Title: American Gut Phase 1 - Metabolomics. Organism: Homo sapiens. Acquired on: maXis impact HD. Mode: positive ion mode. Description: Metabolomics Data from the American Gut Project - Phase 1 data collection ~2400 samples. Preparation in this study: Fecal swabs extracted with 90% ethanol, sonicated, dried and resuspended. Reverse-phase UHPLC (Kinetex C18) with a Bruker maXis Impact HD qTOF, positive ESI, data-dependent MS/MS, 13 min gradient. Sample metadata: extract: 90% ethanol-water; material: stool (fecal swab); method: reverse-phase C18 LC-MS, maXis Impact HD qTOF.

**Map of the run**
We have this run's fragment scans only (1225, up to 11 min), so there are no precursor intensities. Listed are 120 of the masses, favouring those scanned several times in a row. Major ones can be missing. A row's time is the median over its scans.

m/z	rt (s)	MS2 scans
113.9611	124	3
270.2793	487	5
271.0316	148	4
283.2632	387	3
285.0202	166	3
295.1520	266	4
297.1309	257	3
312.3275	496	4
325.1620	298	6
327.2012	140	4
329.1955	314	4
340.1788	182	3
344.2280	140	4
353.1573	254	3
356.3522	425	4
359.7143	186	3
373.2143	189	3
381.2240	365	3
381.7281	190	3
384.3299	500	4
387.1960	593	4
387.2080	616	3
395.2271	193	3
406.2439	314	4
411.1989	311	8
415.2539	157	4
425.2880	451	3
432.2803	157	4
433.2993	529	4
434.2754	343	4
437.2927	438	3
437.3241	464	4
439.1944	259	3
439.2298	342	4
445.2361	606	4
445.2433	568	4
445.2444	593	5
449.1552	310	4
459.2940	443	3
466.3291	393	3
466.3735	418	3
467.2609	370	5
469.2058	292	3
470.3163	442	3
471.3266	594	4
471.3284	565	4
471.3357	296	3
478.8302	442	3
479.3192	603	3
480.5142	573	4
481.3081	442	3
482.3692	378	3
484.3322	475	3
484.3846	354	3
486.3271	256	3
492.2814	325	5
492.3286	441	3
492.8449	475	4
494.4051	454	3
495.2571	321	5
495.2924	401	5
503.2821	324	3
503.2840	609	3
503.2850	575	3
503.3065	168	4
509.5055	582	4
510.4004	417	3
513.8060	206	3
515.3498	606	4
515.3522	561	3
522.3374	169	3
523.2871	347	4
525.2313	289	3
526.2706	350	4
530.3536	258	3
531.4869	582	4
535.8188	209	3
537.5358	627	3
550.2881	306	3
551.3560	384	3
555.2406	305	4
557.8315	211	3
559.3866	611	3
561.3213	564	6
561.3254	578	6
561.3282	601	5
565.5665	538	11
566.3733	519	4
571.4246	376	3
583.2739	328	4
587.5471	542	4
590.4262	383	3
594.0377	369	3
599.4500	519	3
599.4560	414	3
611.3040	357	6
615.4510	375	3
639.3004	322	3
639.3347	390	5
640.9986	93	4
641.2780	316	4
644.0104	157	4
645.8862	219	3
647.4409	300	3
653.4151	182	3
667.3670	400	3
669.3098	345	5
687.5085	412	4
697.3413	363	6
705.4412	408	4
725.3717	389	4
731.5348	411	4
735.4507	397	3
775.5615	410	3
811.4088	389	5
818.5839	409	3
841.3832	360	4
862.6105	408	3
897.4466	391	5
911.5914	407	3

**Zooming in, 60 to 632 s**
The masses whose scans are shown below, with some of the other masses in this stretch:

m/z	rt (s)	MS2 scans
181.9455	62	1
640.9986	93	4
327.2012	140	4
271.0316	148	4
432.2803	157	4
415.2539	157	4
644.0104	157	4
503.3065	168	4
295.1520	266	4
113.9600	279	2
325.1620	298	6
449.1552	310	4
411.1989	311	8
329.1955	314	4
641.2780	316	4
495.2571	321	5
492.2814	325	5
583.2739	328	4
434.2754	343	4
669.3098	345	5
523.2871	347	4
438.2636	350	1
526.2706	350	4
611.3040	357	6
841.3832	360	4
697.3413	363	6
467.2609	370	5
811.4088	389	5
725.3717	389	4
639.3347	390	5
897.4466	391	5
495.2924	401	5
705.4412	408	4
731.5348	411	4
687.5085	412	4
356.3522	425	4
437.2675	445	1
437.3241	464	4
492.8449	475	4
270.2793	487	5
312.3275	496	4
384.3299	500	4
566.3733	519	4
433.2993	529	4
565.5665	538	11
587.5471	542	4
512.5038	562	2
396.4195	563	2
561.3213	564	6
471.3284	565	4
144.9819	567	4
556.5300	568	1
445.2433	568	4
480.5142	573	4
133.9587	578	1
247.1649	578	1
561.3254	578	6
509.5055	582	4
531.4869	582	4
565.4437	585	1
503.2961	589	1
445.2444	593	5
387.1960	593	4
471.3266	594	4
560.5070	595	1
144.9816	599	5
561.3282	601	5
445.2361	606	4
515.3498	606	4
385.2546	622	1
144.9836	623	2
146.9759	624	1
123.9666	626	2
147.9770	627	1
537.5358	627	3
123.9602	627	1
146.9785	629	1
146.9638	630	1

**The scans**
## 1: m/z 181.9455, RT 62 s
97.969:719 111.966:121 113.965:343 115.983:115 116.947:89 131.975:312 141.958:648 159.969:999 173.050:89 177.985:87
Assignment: Reads as inorganic or metal-containing ion. Estimated probability 0.80.

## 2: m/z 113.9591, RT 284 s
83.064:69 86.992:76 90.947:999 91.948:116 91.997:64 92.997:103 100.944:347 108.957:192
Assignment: Reads as inorganic or metal-containing ion. Estimated probability 0.80.

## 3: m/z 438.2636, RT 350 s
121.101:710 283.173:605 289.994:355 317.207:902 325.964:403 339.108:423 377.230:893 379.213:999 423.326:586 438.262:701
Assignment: By mass alone: 121.101 C9H13+. Formula: undetermined. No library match.

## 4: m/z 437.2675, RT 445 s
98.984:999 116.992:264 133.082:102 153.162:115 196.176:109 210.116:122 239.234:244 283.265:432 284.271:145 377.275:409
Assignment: Ion formula probably C26H38NaO4+. Another ion of the same compound would help confirm this.

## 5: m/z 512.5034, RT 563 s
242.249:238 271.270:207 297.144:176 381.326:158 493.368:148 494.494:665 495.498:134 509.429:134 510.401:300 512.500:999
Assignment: Ion formula C32H66NO3+; adduct and structure open.

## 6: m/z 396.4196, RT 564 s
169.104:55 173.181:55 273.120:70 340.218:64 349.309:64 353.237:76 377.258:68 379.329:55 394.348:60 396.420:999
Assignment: Ion formula probably C26H54NO+. A better scan would help confirm this.

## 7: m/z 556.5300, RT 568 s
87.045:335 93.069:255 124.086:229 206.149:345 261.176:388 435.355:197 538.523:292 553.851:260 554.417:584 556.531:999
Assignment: Ion formula probably C34H70NO4+. A better scan would help confirm this. Much of the strong signal is not assigned to this ion.

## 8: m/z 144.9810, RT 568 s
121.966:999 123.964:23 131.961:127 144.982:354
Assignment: Reads as inorganic or metal-containing ion. Estimated probability 0.80.

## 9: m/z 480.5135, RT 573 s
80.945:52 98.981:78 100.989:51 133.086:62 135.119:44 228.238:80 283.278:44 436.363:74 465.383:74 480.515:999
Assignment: Ion formula probably C32H66NO+. A better scan would help confirm this.

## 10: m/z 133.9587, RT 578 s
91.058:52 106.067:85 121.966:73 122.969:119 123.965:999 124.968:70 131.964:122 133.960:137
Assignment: Reads as inorganic or metal-containing ion. Estimated probability 0.80.

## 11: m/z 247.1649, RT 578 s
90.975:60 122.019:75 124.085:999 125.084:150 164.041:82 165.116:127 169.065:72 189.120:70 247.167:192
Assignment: Ion formula probably C12H19N6+. A better scan would help confirm this. Much of the strong signal is not assigned to this ion.

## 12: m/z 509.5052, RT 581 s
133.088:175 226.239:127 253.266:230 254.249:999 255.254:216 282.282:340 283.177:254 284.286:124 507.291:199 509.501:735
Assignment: Ion formula probably C32H65N2O2+. A better scan would help confirm this.

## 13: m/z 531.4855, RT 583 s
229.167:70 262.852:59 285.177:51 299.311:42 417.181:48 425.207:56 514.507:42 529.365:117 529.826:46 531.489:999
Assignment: Ion formula probably C32H64N2NaO2+. Another ion of the same compound would help confirm this.

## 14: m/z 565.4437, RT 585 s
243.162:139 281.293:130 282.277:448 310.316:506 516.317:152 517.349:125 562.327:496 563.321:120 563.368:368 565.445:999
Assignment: Ion formula probably C32H62NaO6+. Another ion of the same compound would help confirm this. Much of the strong signal is not assigned to this ion.

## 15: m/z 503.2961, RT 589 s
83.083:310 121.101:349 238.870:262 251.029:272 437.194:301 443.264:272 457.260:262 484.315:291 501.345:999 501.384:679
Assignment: By mass alone: 121.101 C9H13+. Formula: undetermined. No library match.

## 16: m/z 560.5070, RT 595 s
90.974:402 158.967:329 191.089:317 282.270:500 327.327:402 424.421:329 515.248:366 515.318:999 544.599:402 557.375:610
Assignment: Ion formula probably C36H66NO3+. A better scan would help confirm this.

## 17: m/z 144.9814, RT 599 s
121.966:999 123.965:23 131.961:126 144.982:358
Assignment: Reads as inorganic or metal-containing ion. Estimated probability 0.80.

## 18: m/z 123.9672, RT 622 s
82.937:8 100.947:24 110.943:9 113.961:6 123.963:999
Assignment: Reads as inorganic or metal-containing ion. Estimated probability 0.65.

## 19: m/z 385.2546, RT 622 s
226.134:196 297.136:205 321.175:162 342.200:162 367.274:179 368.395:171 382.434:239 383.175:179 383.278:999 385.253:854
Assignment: Ion formula probably C20H37N2O3S+. A better scan would help confirm this.

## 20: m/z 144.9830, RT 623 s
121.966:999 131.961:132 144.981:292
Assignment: Ion formula probably C5H2N2NaS+. A better scan would help confirm this. Much of the strong signal is not assigned to this ion.

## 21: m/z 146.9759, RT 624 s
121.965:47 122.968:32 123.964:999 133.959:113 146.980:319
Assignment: Reads as inorganic or metal-containing ion. Estimated probability 0.80.

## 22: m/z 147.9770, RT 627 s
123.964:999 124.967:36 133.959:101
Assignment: Reads as inorganic or metal-containing ion. Estimated probability 0.80.

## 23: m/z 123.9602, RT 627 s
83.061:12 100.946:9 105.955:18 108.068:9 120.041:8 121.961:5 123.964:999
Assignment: Reads as inorganic or metal-containing ion. A better scan would help confirm this. Estimated probability 0.55.

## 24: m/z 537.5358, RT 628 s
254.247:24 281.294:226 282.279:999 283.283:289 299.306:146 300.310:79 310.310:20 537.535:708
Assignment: [M+H]+ of C34H68N2O2; a weak lead is N-[2-(hexadecanoylamino)ethyl]hexadecanamide, CCCCCCCCCCCCCCCC(=O)NCCNC(=O)CCCCCCCCCCCCCCC or something close to it. Estimated probability 0.68. Class: Fatty Acyls.
Fragment ions: 281.294 = C18H37N2+; 282.279 = C18H36NO+; 299.306 = C18H39N2O+; 537.535 = C34H69N2O2+ precursor

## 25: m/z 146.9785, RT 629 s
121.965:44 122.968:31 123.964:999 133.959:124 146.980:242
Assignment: Reads as inorganic or metal-containing ion. Estimated probability 0.80.

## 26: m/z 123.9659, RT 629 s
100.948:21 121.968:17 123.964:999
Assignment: Reads as inorganic or metal-containing ion. Estimated probability 0.80.

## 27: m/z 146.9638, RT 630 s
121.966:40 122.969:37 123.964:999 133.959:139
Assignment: Reads as inorganic or metal-containing ion. Estimated probability 0.80.

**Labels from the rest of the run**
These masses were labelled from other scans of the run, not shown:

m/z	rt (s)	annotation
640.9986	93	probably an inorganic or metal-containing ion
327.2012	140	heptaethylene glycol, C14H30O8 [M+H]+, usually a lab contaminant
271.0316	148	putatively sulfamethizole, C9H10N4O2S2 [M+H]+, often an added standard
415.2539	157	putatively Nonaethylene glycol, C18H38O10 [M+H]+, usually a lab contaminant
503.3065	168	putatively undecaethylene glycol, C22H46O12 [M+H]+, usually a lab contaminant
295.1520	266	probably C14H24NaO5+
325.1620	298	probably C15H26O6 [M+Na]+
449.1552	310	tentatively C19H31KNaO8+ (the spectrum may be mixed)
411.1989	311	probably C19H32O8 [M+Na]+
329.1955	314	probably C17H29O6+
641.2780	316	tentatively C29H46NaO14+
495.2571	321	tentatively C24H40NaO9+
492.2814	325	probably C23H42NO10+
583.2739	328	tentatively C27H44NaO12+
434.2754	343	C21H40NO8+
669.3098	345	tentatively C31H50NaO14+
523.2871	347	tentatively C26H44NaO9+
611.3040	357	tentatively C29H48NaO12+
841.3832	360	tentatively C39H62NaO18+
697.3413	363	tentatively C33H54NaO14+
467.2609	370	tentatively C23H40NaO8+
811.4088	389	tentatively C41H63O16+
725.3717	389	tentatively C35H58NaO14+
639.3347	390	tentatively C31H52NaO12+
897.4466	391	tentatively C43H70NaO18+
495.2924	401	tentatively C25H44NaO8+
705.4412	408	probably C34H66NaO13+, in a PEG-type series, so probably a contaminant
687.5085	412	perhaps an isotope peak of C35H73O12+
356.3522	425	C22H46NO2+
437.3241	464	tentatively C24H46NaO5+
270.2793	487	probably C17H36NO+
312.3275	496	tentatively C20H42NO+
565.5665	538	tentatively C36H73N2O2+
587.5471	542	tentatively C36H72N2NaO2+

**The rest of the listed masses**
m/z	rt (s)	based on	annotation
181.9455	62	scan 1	probably an inorganic or metal-containing ion
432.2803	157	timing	probably [M+NH4]+ of the molecule that gives 415.2539 (putatively Nonaethylene glycol), usually a lab contaminant
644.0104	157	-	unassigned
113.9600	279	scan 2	probably an inorganic or metal-containing ion
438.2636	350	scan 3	unassigned
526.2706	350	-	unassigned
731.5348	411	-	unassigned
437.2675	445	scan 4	tentatively C26H38NaO4+
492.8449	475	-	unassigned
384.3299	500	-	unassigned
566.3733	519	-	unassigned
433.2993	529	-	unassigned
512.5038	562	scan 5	probably C32H66NO3+
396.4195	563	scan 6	tentatively C26H54NO+
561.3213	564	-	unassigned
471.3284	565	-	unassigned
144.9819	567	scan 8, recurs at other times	probably an inorganic or metal-containing ion (perhaps background, or a peak's tail)
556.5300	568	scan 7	tentatively C34H70NO4+ (the spectrum may be mixed)
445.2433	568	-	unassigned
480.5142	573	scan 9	tentatively C32H66NO+
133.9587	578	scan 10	probably an inorganic or metal-containing ion
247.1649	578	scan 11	tentatively C12H19N6+ (the spectrum may be mixed)
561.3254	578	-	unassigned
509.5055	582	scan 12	tentatively C32H65N2O2+
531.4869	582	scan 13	tentatively C32H64N2NaO2+
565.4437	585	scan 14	tentatively C32H62NaO6+ (the spectrum may be mixed)
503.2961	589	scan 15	unassigned
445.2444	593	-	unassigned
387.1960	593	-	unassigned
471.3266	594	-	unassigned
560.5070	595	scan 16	tentatively C36H66NO3+
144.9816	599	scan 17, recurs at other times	probably an inorganic or metal-containing ion (perhaps background, or a peak's tail)
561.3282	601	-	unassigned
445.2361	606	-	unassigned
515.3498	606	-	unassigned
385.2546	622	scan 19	tentatively C20H37N2O3S+
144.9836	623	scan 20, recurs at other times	tentatively C5H2N2NaS+ (the spectrum may be mixed) (perhaps background, or a peak's tail)
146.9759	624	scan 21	probably an inorganic or metal-containing ion
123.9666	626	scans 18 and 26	probably an inorganic or metal-containing ion
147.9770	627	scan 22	probably an inorganic or metal-containing ion
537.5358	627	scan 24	tentatively N-[2-(hexadecanoylamino)ethyl]hexadecanamide or an isomer, C34H68N2O2 [M+H]+, usually a lab contaminant
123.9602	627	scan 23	probably an inorganic or metal-containing ion
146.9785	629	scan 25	probably an inorganic or metal-containing ion
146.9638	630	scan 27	probably an inorganic or metal-containing ion

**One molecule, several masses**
- At 157 s, 2 masses probably come from one molecule, putatively Nonaethylene glycol (C18H38O10), usually a lab contaminant: 415.2539 [M+H]+ and 432.2803 [M+NH4]+.